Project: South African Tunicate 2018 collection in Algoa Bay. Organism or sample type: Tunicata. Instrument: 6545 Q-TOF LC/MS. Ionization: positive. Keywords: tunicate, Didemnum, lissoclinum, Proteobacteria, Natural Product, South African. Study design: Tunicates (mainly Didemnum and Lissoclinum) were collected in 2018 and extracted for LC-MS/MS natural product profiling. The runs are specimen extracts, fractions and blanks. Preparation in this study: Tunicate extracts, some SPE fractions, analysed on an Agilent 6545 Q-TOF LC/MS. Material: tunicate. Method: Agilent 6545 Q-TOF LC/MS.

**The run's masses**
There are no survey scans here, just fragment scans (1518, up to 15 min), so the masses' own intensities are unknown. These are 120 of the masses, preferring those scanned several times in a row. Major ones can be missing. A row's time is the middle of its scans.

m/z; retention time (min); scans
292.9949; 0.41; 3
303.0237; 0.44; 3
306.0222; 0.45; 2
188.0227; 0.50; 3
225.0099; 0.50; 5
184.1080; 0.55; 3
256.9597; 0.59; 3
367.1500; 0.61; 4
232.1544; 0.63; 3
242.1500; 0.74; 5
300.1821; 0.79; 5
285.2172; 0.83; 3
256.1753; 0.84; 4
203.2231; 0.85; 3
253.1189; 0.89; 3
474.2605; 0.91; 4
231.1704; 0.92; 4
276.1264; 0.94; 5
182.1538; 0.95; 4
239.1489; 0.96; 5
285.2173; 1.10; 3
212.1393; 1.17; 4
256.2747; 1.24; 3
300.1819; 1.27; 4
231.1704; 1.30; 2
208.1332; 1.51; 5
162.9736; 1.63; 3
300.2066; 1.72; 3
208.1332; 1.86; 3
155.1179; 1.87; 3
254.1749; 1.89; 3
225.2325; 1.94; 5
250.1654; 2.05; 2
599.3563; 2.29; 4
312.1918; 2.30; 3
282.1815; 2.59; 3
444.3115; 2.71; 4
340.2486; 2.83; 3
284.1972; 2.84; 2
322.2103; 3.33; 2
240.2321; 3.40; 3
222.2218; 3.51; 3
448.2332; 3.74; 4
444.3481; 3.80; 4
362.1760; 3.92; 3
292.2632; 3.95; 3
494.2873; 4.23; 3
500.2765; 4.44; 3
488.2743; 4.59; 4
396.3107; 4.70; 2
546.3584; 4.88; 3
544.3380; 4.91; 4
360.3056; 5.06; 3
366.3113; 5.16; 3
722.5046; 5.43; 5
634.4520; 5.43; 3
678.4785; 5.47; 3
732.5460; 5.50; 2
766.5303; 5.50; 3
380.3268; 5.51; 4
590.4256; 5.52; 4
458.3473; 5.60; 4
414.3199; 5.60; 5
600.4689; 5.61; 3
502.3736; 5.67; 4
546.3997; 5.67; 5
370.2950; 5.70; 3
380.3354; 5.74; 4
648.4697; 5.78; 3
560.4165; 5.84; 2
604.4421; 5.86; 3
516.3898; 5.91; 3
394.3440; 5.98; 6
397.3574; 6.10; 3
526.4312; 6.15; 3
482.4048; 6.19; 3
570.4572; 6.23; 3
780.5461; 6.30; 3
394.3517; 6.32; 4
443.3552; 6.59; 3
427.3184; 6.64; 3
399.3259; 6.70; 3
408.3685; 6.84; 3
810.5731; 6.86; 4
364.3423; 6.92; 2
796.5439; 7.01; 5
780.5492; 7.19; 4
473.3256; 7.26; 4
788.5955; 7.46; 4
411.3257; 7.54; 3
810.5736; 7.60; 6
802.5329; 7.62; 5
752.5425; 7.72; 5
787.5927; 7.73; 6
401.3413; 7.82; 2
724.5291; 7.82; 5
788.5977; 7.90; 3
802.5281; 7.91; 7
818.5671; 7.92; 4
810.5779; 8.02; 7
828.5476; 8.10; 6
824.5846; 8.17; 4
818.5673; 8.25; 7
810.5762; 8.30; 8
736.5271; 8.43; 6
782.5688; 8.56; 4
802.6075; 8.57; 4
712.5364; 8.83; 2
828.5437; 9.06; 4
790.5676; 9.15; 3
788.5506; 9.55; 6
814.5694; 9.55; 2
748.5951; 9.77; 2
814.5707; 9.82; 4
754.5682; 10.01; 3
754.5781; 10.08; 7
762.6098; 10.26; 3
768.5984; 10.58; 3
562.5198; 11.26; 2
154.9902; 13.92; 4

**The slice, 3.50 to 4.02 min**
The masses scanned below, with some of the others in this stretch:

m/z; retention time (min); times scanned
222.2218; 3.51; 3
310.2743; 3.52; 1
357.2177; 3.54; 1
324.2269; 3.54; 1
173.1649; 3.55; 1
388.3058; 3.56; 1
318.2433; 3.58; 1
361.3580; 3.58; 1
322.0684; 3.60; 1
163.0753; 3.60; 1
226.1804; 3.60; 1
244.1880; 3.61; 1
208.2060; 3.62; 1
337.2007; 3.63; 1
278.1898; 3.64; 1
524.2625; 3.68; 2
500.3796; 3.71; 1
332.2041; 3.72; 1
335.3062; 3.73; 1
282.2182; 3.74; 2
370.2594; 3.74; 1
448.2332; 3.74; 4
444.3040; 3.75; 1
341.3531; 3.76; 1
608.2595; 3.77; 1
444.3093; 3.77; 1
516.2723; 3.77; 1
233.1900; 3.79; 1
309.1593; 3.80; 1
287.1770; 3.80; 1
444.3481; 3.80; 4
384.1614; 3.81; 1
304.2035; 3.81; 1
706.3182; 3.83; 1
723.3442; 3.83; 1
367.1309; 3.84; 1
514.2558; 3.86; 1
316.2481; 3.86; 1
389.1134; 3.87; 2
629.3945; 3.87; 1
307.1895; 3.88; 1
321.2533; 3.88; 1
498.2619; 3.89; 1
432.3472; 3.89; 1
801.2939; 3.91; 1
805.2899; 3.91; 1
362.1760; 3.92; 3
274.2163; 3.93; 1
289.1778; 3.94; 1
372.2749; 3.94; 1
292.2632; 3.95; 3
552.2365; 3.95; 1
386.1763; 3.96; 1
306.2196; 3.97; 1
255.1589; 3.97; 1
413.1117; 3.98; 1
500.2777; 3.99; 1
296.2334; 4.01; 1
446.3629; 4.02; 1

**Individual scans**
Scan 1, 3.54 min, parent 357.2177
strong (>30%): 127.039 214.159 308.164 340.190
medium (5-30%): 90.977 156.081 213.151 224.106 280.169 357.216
Ion formula probably C21H29N2O3+.
Peak assignments: 357.216 precursor | 340.190 C21H26NO3+ (NH3 lost) | 308.164 C20H22NO2+ | 280.169 C19H22NO+ (C2H7NO2 lost) | 214.159 C15H20N+ | 213.151 C15H19N+• | 156.081 C11H10N+ | 127.039 C6H7O3+

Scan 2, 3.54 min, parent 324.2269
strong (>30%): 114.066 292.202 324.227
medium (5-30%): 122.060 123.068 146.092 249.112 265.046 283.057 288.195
Losses from the precursor: CH4O to 292.202. Fragments with one fitting formula: 146.092 C5H12N3O2+, 122.060 C7H8NO+, 114.066 C4H8N3O+. No formula scored well. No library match.

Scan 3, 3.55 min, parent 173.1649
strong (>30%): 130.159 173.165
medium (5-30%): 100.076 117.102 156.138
Likely formula C9H20N2O ([M+H]+, ion C9H21N2O+).
Peak assignments: 173.165 precursor | 156.138 C9H18NO+ (NH3 lost) | 130.159 C8H20N+ (HNCO lost) | 117.102 C5H13N2O+ (C4H8 lost) | 100.076 C5H10NO+ (C4H11N lost)
Candidates for C9H20N2O [M+H]+, with the chance of each: 1,1-dibutylurea, CCCCN(CCCC)C(N)=O: 0.46 | not listed: 0.54

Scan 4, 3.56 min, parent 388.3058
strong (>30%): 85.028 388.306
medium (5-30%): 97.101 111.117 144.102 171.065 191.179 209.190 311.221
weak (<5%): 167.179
acylcarnitine; CAR 14:0;O; C21H41NO5; [M+H]+.
Peak assignments: 388.306 precursor | 311.221 C18H31O4+ | 209.190 C14H25O+ | 191.179 C14H23+ | 171.065 C8H11O4+ | 167.179 C12H23+ | 144.102 C7H14NO2+ | 111.117 C8H15+ | 97.101 C7H13+ | 85.028 C4H5O2+

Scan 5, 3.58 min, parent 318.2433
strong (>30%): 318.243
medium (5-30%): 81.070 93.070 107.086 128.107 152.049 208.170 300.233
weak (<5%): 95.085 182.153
Likely formula C20H31NO2 ([M+H]+, ion C20H32NO2+).
Peak assignments: 318.243 precursor | 300.233 C20H30NO+ (H2O lost) | 208.170 C13H22NO+ | 182.153 C11H20NO+ | 128.107 C7H14NO+ | 107.086 C8H11+ | 95.085 C7H11+ | 93.070 C7H9+ | 81.070 C6H9+
Candidates for C20H31NO2 [M+H]+, with the chance of each: CC12CCC3C(CCC4CCC(=O)NCCC43C)C1CCC2=O: 0.05 | CN1CCC2(C)C(CCC3C4CCC(=O)C4(C)CCC32)CC1=O: 0.04 | CC1C2C3CC(O)CC3(C)CCC2C2(C)CCC(=O)C=C2N1C: 0.04 | CN1CC2CCC3C4CCC(=O)C4(C)CCC3C2(C)CCC1=O: 0.04 | CC(=O)C1CCC2C3CCC4NC(=O)CCC4(C)C3CCC12C: 0.04 | not listed: 0.79

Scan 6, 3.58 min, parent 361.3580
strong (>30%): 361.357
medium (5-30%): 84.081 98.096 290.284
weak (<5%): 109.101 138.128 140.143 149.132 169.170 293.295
Likely formula C24H44N2 ([M+H]+, ion C24H45N2+).
Peak assignments: 361.357 precursor | 293.295 C19H37N2+ (C5H8 lost) | 290.284 C20H36N+ (C4H9N lost) | 169.170 C10H21N2+ | 149.132 C11H17+ | 140.143 C9H18N+ | 138.128 C9H16N+ | 109.101 C8H13+ | 98.096 C6H12N+ | 84.081 C5H10N+

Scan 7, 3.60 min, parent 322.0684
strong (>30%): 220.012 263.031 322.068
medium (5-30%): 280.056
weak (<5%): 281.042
Candidate ion formulas, none certain: C14H16N3O2S2+ 0.30; C13H12N3O7+ 0.10. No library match.

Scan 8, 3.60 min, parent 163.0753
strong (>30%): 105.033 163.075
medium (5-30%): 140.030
Composition C10H11O2+; not identified further.
Peak assignments: 163.075 precursor | 105.033 C7H5O+ (C3H6O lost)
Candidates for C10H10O2 [M+H]+, with the chance of each: Benzoylacetone, CC(=O)CC(=O)c1ccccc1: 0.48 | Allyl benzoate, C=CCOC(=O)c1ccccc1: 0.10 | not listed: 0.42

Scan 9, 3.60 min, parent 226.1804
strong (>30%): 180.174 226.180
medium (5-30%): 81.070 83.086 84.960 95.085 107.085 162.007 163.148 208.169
Composition C13H24NO2+; not identified further.
Peak assignments: 226.180 precursor | 208.169 C13H22NO+ (H2O lost) | 180.174 C12H22N+ (CH2O2 lost) | 163.148 C12H19+ (CH5NO2 lost) | 107.085 C8H11+ | 95.085 C7H11+ | 83.086 C6H11+ | 81.070 C6H9+

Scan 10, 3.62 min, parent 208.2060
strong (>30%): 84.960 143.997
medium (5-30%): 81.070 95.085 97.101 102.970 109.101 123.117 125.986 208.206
Ion formula probably C14H26N+. This spectrum alone may not be enough to confirm it. Some main peaks are unassigned, so the spectrum may be mixed.

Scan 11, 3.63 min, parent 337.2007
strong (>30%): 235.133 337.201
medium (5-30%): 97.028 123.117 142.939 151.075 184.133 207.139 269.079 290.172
Composition C19H29O5+; not identified further.
Peak assignments: 337.201 precursor | 235.133 C14H19O3+ | 151.075 C9H11O2+ | 123.117 C9H15+ | 97.028 C5H5O2+

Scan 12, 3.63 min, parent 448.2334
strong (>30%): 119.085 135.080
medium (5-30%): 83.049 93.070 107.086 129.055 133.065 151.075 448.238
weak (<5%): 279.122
Likely formula C24H30O7 ([M+NH4]+, ion C24H34NO7+).
Peak assignments: 279.122 C15H19O5+ | 151.075 C9H11O2+ | 135.080 C9H11O+ | 133.065 C9H9O+ | 129.055 C6H9O3+ | 119.085 C9H11+ | 107.086 C8H11+ | 93.070 C7H9+ | 83.049 C5H7O+

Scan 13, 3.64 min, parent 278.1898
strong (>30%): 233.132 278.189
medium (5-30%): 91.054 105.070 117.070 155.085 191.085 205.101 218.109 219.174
Putatively Amitriptyline (C20H23N, [M+H]+): CN(C)CCC=C1c2ccccc2CCc2ccccc21 Isomers are not excluded.
Peak assignments: 278.189 precursor | 233.132 C18H17+ (C2H7N lost) | 218.109 C17H14+• | 205.101 C16H13+ (*C=C1c2ccccc2CCc2ccccc21) | 191.085 C15H11+ (C5H13N lost) | 155.085 C12H11+ | 117.070 C9H9+ | 105.070 C8H9+ | 91.054 C7H7+ benzyl/tropylium

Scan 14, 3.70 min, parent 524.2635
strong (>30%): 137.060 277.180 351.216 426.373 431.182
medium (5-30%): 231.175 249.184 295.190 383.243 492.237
Losses from the precursor: CH4O to 492.237, C2H8NO4P to 383.243. No formula scored well. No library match.

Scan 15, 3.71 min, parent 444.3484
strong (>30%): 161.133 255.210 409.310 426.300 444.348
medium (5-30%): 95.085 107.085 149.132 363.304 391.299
Ion formula probably C28H46NO3+. This scan alone may not settle the call.
Peak assignments: 444.348 precursor | 409.310 C28H41O2+ (H2O + NH3 lost) | 391.299 C28H39O+ (2 H2O + NH3 lost) | 363.304 C27H39+ | 255.210 C19H27+ | 161.133 C12H17+ | 149.132 C11H17+ | 107.085 C8H11+ | 95.085 C7H11+

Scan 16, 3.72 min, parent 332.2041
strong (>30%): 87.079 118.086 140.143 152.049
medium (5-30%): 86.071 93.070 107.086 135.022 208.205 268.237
Fragments with one fitting formula: 140.143 C9H18N+, 118.086 C5H12NO2+, 107.086 C8H11+, 93.070 C7H9+, 86.071 C3H8N3+. No formula scored well. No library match.

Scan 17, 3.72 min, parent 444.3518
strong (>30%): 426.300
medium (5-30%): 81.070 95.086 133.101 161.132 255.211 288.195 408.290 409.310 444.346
Fragments with one fitting formula: 161.132 C12H17+, 133.101 C10H13+, 95.086 C7H11+, 81.070 C6H9+. No formula scored well. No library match.

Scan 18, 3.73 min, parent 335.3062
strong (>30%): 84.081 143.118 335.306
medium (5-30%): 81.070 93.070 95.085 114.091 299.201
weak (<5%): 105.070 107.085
Likely formula C21H38N2O ([M+H]+, ion C21H39N2O+).
Peak assignments: 335.306 precursor | 143.118 C7H15N2O+ | 114.091 C6H12NO+ | 107.085 C8H11+ | 105.070 C8H9+ | 95.085 C7H11+ | 93.070 C7H9+ | 84.081 C5H10N+ | 81.070 C6H9+
Candidates for C21H38N2O [M+H]+, with the chance of each: CC(=O)NCCCCNCC=C(C)CCC=C(C)CCC=C(C)C (in silico): 0.12 | not listed: 0.88

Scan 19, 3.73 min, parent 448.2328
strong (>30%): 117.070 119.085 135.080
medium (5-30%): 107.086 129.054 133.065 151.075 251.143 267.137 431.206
Likely formula C24H30O7 ([M+NH4]+, ion C24H34NO7+).
Peak assignments: 431.206 C24H31O7+ (NH3 lost) | 267.137 C18H19O2+ | 251.143 C18H19O+ | 151.075 C9H11O2+ | 135.080 C9H11O+ | 133.065 C9H9O+ | 129.054 C6H9O3+ | 119.085 C9H11+ | 117.070 C9H9+ | 107.086 C8H11+

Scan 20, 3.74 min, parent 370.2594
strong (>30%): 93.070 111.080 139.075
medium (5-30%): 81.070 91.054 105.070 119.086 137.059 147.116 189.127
Likely formula C20H32O5 ([M+NH4]+, ion C20H36NO5+).
Peak assignments: 189.127 C13H17O+ | 147.116 C11H15+ | 139.075 C8H11O2+ | 137.059 C8H9O2+ | 119.086 C9H11+ | 111.080 C7H11O+ | 105.070 C8H9+ | 93.070 C7H9+ | 91.054 C7H7+ | 81.070 C6H9+
Candidates for C20H32O5 [M+NH4]+, with the chance of each: CCCCCC=CC=CC1CC(C(O)CC=CCCCC(=O)O)OO1: 0.08 | not listed: 0.92

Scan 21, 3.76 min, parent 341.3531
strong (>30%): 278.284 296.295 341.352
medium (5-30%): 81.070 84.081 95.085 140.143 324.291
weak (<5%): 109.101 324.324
Composition C21H45N2O+; not identified further.
Peak assignments: 341.352 precursor | 324.324 C21H42NO+ (NH3 lost) | 296.295 C19H38NO+ (C2H7N lost) | 278.284 C19H36N+ | 140.143 C9H18N+ | 109.101 C8H13+ | 95.085 C7H11+ | 84.081 C5H10N+ | 81.070 C6H9+

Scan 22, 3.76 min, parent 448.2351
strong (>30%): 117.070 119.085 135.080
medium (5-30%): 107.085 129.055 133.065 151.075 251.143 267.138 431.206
Likely formula C24H30O7 ([M+NH4]+, ion C24H34NO7+).
Peak assignments: 431.206 C24H31O7+ (NH3 lost) | 267.138 C18H19O2+ | 251.143 C18H19O+ | 151.075 C9H11O2+ | 135.080 C9H11O+ | 133.065 C9H9O+ | 129.055 C6H9O3+ | 119.085 C9H11+ | 117.070 C9H9+ | 107.085 C8H11+

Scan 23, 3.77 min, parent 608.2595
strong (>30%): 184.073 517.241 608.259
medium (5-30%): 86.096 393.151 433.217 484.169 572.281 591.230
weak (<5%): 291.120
Losses from the precursor: HCl to 572.281. Fragments with one fitting formula: 86.096 C5H12N+. Candidate ion formulas, none certain: C32H38N3O9+ 0.42. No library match.

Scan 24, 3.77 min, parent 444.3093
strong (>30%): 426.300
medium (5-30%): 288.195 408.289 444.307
Level 3: related to the [M+H-H2O]+ ion of 12-Ketolithocholic acid, CC(CCC(=O)O)C1CCC2C3CCC4CC(O)CCC4(C)C3CC(=O)C12C, with +C3H5NO (+71.0371 Da). That gives C27H42NO4+. The scaffold is a hypothesis.
Peak assignments: 444.307 precursor | 426.300 C27H40NO3+ (H2O lost) | 408.289 C27H38NO2+ (2 H2O lost) | 288.195 C18H26NO2+

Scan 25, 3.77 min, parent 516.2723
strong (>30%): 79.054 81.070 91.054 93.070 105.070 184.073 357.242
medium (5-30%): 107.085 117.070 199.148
Tentatively the lipid PE 20:4 (C25H42NO8P, [M+H]+). This ion alone may not settle the call.
Peak assignments: 357.242 C23H33O3+ | 199.148 C15H19+ | 184.073 C5H15NO4P+ | 117.070 C9H9+ | 107.085 C8H11+ | 105.070 C8H9+ | 93.070 C7H9+ | 91.054 C7H7+ | 81.070 C6H9+ | 79.054 C6H7+

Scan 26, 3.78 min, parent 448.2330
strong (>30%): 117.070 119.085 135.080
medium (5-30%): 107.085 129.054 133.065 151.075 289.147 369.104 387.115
Likely formula C24H30O7 ([M+NH4]+, ion C24H34NO7+).
Peak assignments: 151.075 C9H11O2+ | 135.080 C9H11O+ | 133.065 C9H9O+ | 129.054 C6H9O3+ | 119.085 C9H11+ | 117.070 C9H9+ | 107.085 C8H11+

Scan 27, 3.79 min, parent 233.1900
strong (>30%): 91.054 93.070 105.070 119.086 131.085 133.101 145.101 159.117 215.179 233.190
Composition C16H25O+; not identified further.
Peak assignments: 233.190 precursor | 215.179 C16H23+ (H2O lost) | 159.117 C12H15+ (C4H10O lost) | 145.101 C11H13+ (C5H12O lost) | 133.101 C10H13+ | 131.085 C10H11+ | 119.086 C9H11+ | 105.070 C8H9+ | 93.070 C7H9+ | 91.054 C7H7+

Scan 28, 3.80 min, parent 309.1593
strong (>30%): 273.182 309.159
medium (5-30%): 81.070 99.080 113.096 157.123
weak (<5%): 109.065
Losses from the precursor: HCl to 273.182. Fragments with one fitting formula: 157.123 C9H17O2+, 99.080 C6H11O+, 81.070 C6H9+. No formula scored well. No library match.

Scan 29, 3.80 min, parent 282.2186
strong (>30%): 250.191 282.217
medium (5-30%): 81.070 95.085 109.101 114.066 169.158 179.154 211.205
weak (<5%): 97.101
Likely formula C15H27N3O2 ([M+H]+, ion C15H28N3O2+).
Peak assignments: 282.217 precursor | 250.191 C14H24N3O+ (CH4O lost) | 211.205 C14H27O+ (CHN3O lost) | 179.154 C11H19N2+ | 169.158 C11H21O+ | 114.066 C4H8N3O+ | 109.101 C8H13+ | 97.101 C7H13+ | 95.085 C7H11+ | 81.070 C6H9+

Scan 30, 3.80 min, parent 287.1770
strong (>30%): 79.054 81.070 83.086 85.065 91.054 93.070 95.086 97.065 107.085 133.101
Fragments with one fitting formula: 133.101 C10H13+, 107.085 C8H11+, 97.065 C6H9O+, 95.086 C7H11+, 93.070 C7H9+, 91.054 C7H7+, 85.065 C5H9O+, 83.086 C6H11+, 81.070 C6H9+, 79.054 C6H7+. Candidate ion formulas, none certain: C15H28O3P+ 0.31. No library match.

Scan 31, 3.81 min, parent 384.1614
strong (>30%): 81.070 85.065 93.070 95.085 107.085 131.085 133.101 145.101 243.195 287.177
Fragments with one fitting formula: 145.101 C11H13+, 133.101 C10H13+, 131.085 C10H11+, 107.085 C8H11+, 95.085 C7H11+, 93.070 C7H9+, 85.065 C5H9O+, 81.070 C6H9+. No formula scored well. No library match.

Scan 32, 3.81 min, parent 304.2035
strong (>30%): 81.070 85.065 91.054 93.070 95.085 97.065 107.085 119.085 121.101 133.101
Candidate ion formulas, none certain: C15H31NO3P+ 0.75. The first would be C15H30NO3P as [M+H]+. Assuming C15H31NO3P+: fragment formulas: 133.101 C10H13+, 121.101 C9H13+, 119.085 C9H11+, 107.085 C8H11+, 95.085 C7H11+, 93.070 C7H9+, 91.054 C7H7+, 81.070 C6H9+. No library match.

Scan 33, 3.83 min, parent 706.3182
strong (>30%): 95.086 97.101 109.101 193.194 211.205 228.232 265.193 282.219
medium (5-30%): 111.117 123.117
Fragments with one fitting formula: 123.117 C9H15+, 111.117 C8H15+, 109.101 C8H13+, 97.101 C7H13+, 95.086 C7H11+. No formula scored well. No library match.

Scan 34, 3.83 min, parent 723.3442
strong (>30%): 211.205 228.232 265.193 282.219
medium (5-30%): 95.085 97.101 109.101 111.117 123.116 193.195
Fragments with one fitting formula: 123.116 C9H15+, 111.117 C8H15+, 109.101 C8H13+, 97.101 C7H13+, 95.085 C7H11+. No formula scored well. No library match.

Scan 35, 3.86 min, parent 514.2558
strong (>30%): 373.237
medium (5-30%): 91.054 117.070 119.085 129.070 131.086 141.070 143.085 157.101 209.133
Losses from the precursor: C2H8NO4P to 373.237. Candidate ion formulas, none certain: C25H41NO8P+ 0.57. The first would be C25H40NO8P as [M+H]+. Assuming C25H41NO8P+: assigned ions: 373.237 C23H33O4+, 209.133 C16H17+, 157.101 C12H13+, 143.085 C11H11+, 141.070 C11H9+, 131.086 C10H11+, 129.070 C10H9+, 119.085 C9H11+, 117.070 C9H9+, 91.054 C7H7+. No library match.

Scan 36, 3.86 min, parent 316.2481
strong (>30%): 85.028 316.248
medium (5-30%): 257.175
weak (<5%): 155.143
Level 3: CAR 10:0 | C17H33NO4 | [M+H]+. Branching and the place of the chain on the backbone are not determined.
Peak assignments: 316.248 precursor | 257.175 C14H25O4+ (C3H9N lost) | 155.143 C10H19O+ | 85.028 C4H5O2+

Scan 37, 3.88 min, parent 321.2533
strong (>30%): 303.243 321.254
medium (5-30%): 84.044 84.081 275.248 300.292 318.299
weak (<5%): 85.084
Composition C19H33N2O2+; not identified further.
Peak assignments: 321.254 precursor | 303.243 C19H31N2O+ (H2O lost) | 275.248 C18H31N2+ (CH2O2 lost) | 84.081 C5H10N+ | 84.044 C4H6NO+

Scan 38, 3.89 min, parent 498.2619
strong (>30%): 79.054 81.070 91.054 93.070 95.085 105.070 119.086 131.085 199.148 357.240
Ion formula probably C25H41NO7P+.
Peak assignments: 199.148 C15H19+ | 131.085 C10H11+ | 119.086 C9H11+ | 105.070 C8H9+ | 95.085 C7H11+ | 93.070 C7H9+ | 91.054 C7H7+ | 81.070 C6H9+ | 79.054 C6H7+

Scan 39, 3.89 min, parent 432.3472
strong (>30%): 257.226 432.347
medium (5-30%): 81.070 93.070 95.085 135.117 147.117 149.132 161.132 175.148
Composition C27H46NO3+; not identified further.
Peak assignments: 432.347 precursor | 257.226 C19H29+ | 175.148 C13H19+ | 161.132 C12H17+ | 149.132 C11H17+ | 147.117 C11H15+ | 135.117 C10H15+ | 95.085 C7H11+ | 93.070 C7H9+ | 81.070 C6H9+

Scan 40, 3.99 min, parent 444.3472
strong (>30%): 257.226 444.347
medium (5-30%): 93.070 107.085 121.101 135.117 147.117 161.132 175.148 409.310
Ion formula probably C28H46NO3+. This scan alone may not settle the call.
Peak assignments: 444.347 precursor | 409.310 C28H41O2+ (H2O + NH3 lost) | 257.226 C19H29+ | 175.148 C13H19+ | 161.132 C12H17+ | 147.117 C11H15+ | 135.117 C10H15+ | 121.101 C9H13+ | 107.085 C8H11+ | 93.070 C7H9+

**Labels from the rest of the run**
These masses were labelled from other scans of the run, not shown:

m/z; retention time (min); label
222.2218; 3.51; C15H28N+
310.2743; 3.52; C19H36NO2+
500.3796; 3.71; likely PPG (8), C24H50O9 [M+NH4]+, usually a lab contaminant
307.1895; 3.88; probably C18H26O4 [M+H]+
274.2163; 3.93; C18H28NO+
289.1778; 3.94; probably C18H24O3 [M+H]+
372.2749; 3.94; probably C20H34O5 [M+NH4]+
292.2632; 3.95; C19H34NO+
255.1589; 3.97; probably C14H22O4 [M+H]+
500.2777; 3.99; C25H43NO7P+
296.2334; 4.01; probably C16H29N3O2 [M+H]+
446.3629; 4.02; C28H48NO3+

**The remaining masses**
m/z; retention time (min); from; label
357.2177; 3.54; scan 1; tentatively C21H29N2O3+
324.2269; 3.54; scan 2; unassigned
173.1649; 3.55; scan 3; probably C9H20N2O [M+H]+
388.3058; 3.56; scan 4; CAR 14:0;O, C21H41NO5 [M+H]+
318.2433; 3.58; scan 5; probably C20H31NO2 [M+H]+
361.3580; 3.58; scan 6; probably C24H44N2 [M+H]+
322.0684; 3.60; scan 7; unassigned
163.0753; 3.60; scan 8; C10H11O2+
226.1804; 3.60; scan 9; C13H24NO2+
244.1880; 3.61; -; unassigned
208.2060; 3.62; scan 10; tentatively C14H26N+ (the spectrum may be mixed)
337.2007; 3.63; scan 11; C19H29O5+
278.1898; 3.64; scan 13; putatively Amitriptyline, C20H23N [M+H]+
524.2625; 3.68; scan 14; unassigned
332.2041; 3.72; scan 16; unassigned
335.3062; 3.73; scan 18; probably C21H38N2O [M+H]+
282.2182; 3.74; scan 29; probably C15H27N3O2 [M+H]+
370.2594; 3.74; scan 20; probably C20H32O5 [M+NH4]+
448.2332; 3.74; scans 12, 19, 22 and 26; probably C24H30O7 [M+NH4]+
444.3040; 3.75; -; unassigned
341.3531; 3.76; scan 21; C21H45N2O+
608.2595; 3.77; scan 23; unassigned
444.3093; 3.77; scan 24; C27H42NO4+
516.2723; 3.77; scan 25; tentatively PE 20:4, C25H42NO8P [M+H]+
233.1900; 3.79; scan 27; C16H25O+
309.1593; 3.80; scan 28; unassigned
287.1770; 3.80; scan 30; unassigned
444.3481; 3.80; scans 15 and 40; tentatively C28H46NO3+
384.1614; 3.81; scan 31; unassigned
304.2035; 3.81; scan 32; unassigned
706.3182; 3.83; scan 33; unassigned
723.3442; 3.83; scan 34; unassigned
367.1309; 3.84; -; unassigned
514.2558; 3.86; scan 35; unassigned
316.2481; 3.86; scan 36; CAR 10:0, C17H33NO4 [M+H]+
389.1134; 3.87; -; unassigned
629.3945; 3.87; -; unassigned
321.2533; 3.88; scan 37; C19H33N2O2+
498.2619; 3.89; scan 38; tentatively C25H41NO7P+
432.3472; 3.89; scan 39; C27H46NO3+
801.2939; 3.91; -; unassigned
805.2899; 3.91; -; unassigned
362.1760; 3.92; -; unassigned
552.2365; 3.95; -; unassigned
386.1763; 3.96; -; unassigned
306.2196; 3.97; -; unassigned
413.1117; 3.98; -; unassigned